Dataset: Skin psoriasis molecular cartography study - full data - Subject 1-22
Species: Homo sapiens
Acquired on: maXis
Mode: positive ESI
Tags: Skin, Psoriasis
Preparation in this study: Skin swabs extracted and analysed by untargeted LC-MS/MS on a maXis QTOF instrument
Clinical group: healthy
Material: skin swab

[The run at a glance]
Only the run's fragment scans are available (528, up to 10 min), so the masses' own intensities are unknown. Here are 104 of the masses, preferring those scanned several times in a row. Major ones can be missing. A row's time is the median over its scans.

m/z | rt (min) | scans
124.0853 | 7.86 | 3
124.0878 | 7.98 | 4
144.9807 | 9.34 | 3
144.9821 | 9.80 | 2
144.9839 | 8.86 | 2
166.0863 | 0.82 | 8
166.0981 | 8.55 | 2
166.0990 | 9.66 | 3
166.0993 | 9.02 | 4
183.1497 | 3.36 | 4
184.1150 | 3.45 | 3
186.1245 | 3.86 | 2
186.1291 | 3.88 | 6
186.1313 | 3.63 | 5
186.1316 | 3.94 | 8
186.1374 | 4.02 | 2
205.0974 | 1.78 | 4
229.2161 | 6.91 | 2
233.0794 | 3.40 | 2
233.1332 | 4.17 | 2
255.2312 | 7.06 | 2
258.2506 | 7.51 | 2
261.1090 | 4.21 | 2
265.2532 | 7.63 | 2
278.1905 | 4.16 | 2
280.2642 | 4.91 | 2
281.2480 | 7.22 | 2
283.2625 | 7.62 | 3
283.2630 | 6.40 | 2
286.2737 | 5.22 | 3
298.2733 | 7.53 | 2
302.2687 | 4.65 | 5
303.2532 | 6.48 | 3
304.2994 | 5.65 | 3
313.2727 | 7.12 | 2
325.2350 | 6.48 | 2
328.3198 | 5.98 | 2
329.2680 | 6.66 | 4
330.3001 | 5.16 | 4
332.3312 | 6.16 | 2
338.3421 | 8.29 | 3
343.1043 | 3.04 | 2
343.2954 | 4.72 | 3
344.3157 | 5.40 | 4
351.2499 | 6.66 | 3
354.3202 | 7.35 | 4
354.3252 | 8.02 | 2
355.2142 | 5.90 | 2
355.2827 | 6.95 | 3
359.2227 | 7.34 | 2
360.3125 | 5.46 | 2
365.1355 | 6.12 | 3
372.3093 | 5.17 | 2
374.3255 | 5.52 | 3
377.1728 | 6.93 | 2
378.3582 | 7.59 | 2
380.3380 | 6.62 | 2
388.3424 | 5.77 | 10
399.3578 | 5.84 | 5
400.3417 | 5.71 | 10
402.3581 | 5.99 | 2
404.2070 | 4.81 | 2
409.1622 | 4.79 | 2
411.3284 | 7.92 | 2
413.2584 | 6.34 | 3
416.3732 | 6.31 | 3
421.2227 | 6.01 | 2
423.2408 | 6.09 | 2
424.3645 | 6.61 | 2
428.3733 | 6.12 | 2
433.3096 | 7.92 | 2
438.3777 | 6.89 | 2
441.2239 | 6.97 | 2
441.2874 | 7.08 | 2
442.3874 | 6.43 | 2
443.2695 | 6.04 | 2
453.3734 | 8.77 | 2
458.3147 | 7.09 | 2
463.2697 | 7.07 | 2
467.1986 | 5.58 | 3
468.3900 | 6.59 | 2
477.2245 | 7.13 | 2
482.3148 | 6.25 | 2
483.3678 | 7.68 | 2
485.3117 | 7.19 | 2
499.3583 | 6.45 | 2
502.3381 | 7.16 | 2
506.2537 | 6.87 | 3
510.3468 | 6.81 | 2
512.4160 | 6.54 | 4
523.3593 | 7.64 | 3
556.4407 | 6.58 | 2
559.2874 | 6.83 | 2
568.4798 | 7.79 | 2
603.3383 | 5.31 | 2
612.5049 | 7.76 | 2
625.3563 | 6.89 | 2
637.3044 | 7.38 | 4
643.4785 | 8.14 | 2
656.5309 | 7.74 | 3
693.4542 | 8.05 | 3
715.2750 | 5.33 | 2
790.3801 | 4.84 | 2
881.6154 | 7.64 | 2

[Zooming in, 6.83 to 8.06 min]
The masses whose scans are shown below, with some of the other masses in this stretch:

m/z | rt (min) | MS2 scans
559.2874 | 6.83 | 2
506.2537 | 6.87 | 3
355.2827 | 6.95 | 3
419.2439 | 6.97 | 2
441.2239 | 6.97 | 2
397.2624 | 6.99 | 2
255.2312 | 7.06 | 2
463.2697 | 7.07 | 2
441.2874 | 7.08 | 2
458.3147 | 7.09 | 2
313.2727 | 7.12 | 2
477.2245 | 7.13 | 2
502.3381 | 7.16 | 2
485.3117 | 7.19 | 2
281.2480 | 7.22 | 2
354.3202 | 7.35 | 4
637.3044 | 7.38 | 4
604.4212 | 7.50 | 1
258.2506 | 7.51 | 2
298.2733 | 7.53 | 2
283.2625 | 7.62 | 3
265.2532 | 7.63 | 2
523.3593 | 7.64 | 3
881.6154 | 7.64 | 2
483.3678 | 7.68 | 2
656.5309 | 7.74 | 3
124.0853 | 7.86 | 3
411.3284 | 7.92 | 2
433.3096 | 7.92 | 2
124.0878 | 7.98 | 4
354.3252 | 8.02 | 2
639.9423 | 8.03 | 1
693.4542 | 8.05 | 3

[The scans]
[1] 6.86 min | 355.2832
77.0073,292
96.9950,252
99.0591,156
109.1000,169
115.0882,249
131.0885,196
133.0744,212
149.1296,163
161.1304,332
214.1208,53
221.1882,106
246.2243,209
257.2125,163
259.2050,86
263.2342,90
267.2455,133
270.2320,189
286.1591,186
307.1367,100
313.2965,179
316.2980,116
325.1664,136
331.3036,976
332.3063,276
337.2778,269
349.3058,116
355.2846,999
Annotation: Ion formula probably C21H39O4+. Some main peaks are unassigned, so the spectrum may be mixed.

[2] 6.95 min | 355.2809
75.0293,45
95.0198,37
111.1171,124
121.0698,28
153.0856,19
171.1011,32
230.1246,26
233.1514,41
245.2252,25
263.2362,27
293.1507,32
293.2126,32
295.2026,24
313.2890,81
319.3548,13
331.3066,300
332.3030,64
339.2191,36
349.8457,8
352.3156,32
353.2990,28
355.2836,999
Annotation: Ion formula probably C21H39O4+. This scan alone may not settle the call.

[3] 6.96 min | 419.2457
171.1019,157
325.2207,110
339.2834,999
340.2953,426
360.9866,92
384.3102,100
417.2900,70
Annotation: Ion formula probably C19H40NaO6S+. This scan alone may not settle the call. Some main peaks are unassigned, so the spectrum may be mixed.

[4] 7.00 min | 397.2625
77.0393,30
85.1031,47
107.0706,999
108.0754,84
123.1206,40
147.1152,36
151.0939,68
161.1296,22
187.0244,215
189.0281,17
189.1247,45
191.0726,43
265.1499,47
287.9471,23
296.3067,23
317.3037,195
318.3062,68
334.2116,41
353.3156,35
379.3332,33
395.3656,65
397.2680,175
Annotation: Losses from the precursor: SO3 to 317.3037. Ion C19H41O6S+, likely [M+H]+ of C19H40O6S; structure open. This ion alone may not settle the call. Estimated probability 0.86.

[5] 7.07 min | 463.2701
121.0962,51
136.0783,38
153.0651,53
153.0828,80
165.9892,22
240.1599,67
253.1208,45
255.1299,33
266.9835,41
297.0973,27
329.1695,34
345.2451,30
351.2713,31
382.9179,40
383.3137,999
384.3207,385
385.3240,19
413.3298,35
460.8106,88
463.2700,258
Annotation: Losses from the precursor: SO3 to 383.3137. Ion formula probably C21H44NaO7S+. This scan alone may not settle the call. Estimated probability 0.73.
Candidates for C21H44O7S [M+Na]+, with the chance of each:
2-[2-(2-pentadecoxyethoxy)ethoxy]ethyl hydrogen sulfate, CCCCCCCCCCCCCCCOCCOCCOCCOS(=O)(=O)O (29%)
something else (71%)

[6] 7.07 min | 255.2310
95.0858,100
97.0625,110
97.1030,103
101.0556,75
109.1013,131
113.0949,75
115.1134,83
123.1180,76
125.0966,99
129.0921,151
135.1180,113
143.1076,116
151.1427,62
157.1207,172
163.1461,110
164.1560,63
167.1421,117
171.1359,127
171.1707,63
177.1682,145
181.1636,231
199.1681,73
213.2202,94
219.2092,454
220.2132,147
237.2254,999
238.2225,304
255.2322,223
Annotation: Losses from the precursor: 2 H2O to 219.2092. Ion C16H31O2+, likely [M+H]+ of C16H30O2; structure open. Some main peaks are unassigned, so the spectrum may be mixed.

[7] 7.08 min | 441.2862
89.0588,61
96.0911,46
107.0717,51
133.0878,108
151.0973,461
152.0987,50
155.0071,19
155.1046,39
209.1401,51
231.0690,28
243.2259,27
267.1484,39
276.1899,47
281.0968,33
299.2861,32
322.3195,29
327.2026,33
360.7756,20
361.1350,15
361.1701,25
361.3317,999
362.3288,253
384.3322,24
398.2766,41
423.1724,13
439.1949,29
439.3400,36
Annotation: Losses from the precursor: SO3 to 361.3317. Tentatively 2-[2-(2-pentadecoxyethoxy)ethoxy]ethyl hydrogen sulfate, CCCCCCCCCCCCCCCOCCOCCOCCOS(=O)(=O)O or a related isomer (C21H44O7S, [M+H]+). This scan alone may not settle the call. Estimated probability 0.59.

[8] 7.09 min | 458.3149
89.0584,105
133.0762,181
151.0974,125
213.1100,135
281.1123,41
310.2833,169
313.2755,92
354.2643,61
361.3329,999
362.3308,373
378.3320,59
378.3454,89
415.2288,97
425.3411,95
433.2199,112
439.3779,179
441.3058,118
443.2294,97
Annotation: Comes out with scan 7, and together they fit one molecule, C21H44O7S, as [M+H]+ there and [M+NH4]+ here. That would make the ion C21H48NO7S+.

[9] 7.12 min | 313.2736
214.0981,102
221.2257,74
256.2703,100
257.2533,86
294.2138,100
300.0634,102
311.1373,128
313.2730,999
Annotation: Composition C19H37O3+; not identified further. This scan alone may not settle the call.

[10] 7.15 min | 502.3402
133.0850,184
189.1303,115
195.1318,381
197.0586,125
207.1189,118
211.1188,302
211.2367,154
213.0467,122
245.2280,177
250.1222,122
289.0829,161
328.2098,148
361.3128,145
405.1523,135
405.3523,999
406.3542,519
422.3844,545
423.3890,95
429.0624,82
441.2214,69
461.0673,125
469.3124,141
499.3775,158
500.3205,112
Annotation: Losses from the precursor: SO3 to 422.3844. Composition C23H52NO8S+; not identified further. This scan alone may not settle the call.

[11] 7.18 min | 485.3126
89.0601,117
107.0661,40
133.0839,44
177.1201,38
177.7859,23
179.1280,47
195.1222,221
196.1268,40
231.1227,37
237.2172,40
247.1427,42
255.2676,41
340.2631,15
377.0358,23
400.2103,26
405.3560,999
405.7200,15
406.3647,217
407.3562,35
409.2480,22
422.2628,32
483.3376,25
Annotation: Losses from the precursor: SO3 to 405.3560. Tentatively CCCCCCCCCCCCCCCOCCOCCOCCOCCOS(=O)(=O)O or a related isomer (C23H48O8S, [M+H]+). Estimated probability 0.50.

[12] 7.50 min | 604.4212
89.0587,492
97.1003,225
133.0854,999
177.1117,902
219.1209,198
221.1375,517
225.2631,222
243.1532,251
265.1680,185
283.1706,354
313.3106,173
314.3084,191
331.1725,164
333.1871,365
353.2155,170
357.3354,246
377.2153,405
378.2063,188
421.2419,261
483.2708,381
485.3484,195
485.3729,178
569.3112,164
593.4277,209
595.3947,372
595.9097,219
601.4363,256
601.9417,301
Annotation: By mass alone: 97.1003 C7H13+, 89.0587 C4H9O2+.

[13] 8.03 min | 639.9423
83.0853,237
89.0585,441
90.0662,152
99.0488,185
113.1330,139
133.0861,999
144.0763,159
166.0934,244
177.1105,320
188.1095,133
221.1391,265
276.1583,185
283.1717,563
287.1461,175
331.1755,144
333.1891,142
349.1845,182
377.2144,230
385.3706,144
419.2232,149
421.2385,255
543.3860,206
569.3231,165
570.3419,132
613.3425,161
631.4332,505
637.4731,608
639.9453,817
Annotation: By mass alone: 113.1330 C8H17+, 89.0585 C4H9O2+, 83.0853 C6H11+.

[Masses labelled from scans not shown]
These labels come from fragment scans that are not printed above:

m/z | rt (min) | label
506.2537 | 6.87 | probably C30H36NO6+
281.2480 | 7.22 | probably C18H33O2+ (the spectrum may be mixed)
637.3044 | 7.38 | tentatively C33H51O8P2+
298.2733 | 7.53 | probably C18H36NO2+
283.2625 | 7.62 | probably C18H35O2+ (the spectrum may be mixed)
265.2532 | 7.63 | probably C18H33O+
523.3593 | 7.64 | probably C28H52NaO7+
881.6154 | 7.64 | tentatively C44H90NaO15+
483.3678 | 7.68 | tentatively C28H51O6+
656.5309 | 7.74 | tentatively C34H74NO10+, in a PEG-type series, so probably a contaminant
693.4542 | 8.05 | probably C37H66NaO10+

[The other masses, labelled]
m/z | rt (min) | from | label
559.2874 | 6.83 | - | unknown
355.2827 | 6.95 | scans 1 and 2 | tentatively C21H39O4+ (the spectrum may be mixed)
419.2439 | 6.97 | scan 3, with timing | probably [M+Na]+ of the molecule that gives 397.2624 (C19H40O6S)
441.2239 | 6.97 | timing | probably [M+2Na-H]+ of the molecule that gives 397.2624 (C19H40O6S)
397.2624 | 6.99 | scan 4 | probably C19H40O6S [M+H]+
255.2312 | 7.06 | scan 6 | probably C16H30O2 [M+H]+ (the spectrum may be mixed)
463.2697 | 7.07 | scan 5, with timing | probably [M+Na]+ of the molecule that gives 441.2874 (C21H44O7S), usually a lab contaminant
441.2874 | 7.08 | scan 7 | tentatively 2-[2-(2-pentadecoxyethoxy)ethoxy]ethyl hydrogen sulfate or an isomer, C21H44O7S [M+H]+, usually a lab contaminant
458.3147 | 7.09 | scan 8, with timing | probably [M+NH4]+ of the molecule that gives 441.2874 (C21H44O7S), usually a lab contaminant
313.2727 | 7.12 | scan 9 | probably C19H37O3+
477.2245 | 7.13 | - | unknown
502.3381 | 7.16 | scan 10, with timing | probably [M+NH4]+ of the molecule that gives 485.3117 (tentatively CCCCCCCCCCCCCCCOCCOCCOCCOCCOS(=O)(=O)O or an isomer), usually a lab contaminant
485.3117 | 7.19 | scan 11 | tentatively CCCCCCCCCCCCCCCOCCOCCOCCOCCOS(=O)(=O)O or an isomer, C23H48O8S [M+H]+, usually a lab contaminant
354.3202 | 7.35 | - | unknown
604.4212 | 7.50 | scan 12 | unknown
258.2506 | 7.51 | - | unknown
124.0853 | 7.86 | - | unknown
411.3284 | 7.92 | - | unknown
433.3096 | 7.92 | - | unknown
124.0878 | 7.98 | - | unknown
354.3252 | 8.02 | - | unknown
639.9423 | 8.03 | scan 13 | unknown

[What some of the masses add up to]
- At 6.99 min, 3 masses probably come from one molecule, C19H40O6S: 397.2624 [M+H]+, 419.2439 [M+Na]+ and 441.2239 [M+2Na-H]+.
- At 7.08 min, 3 masses probably come from one molecule, tentatively 2-[2-(2-pentadecoxyethoxy)ethoxy]ethyl hydrogen sulfate or an isomer (C21H44O7S), usually a lab contaminant: 441.2874 [M+H]+, 463.2697 [M+Na]+ and 458.3147 [M+NH4]+.
- At 7.19 min, 2 masses probably come from one molecule, tentatively CCCCCCCCCCCCCCCOCCOCCOCCOCCOS(=O)(=O)O or an isomer (C23H48O8S), usually a lab contaminant: 485.3117 [M+H]+ and 502.3381 [M+NH4]+.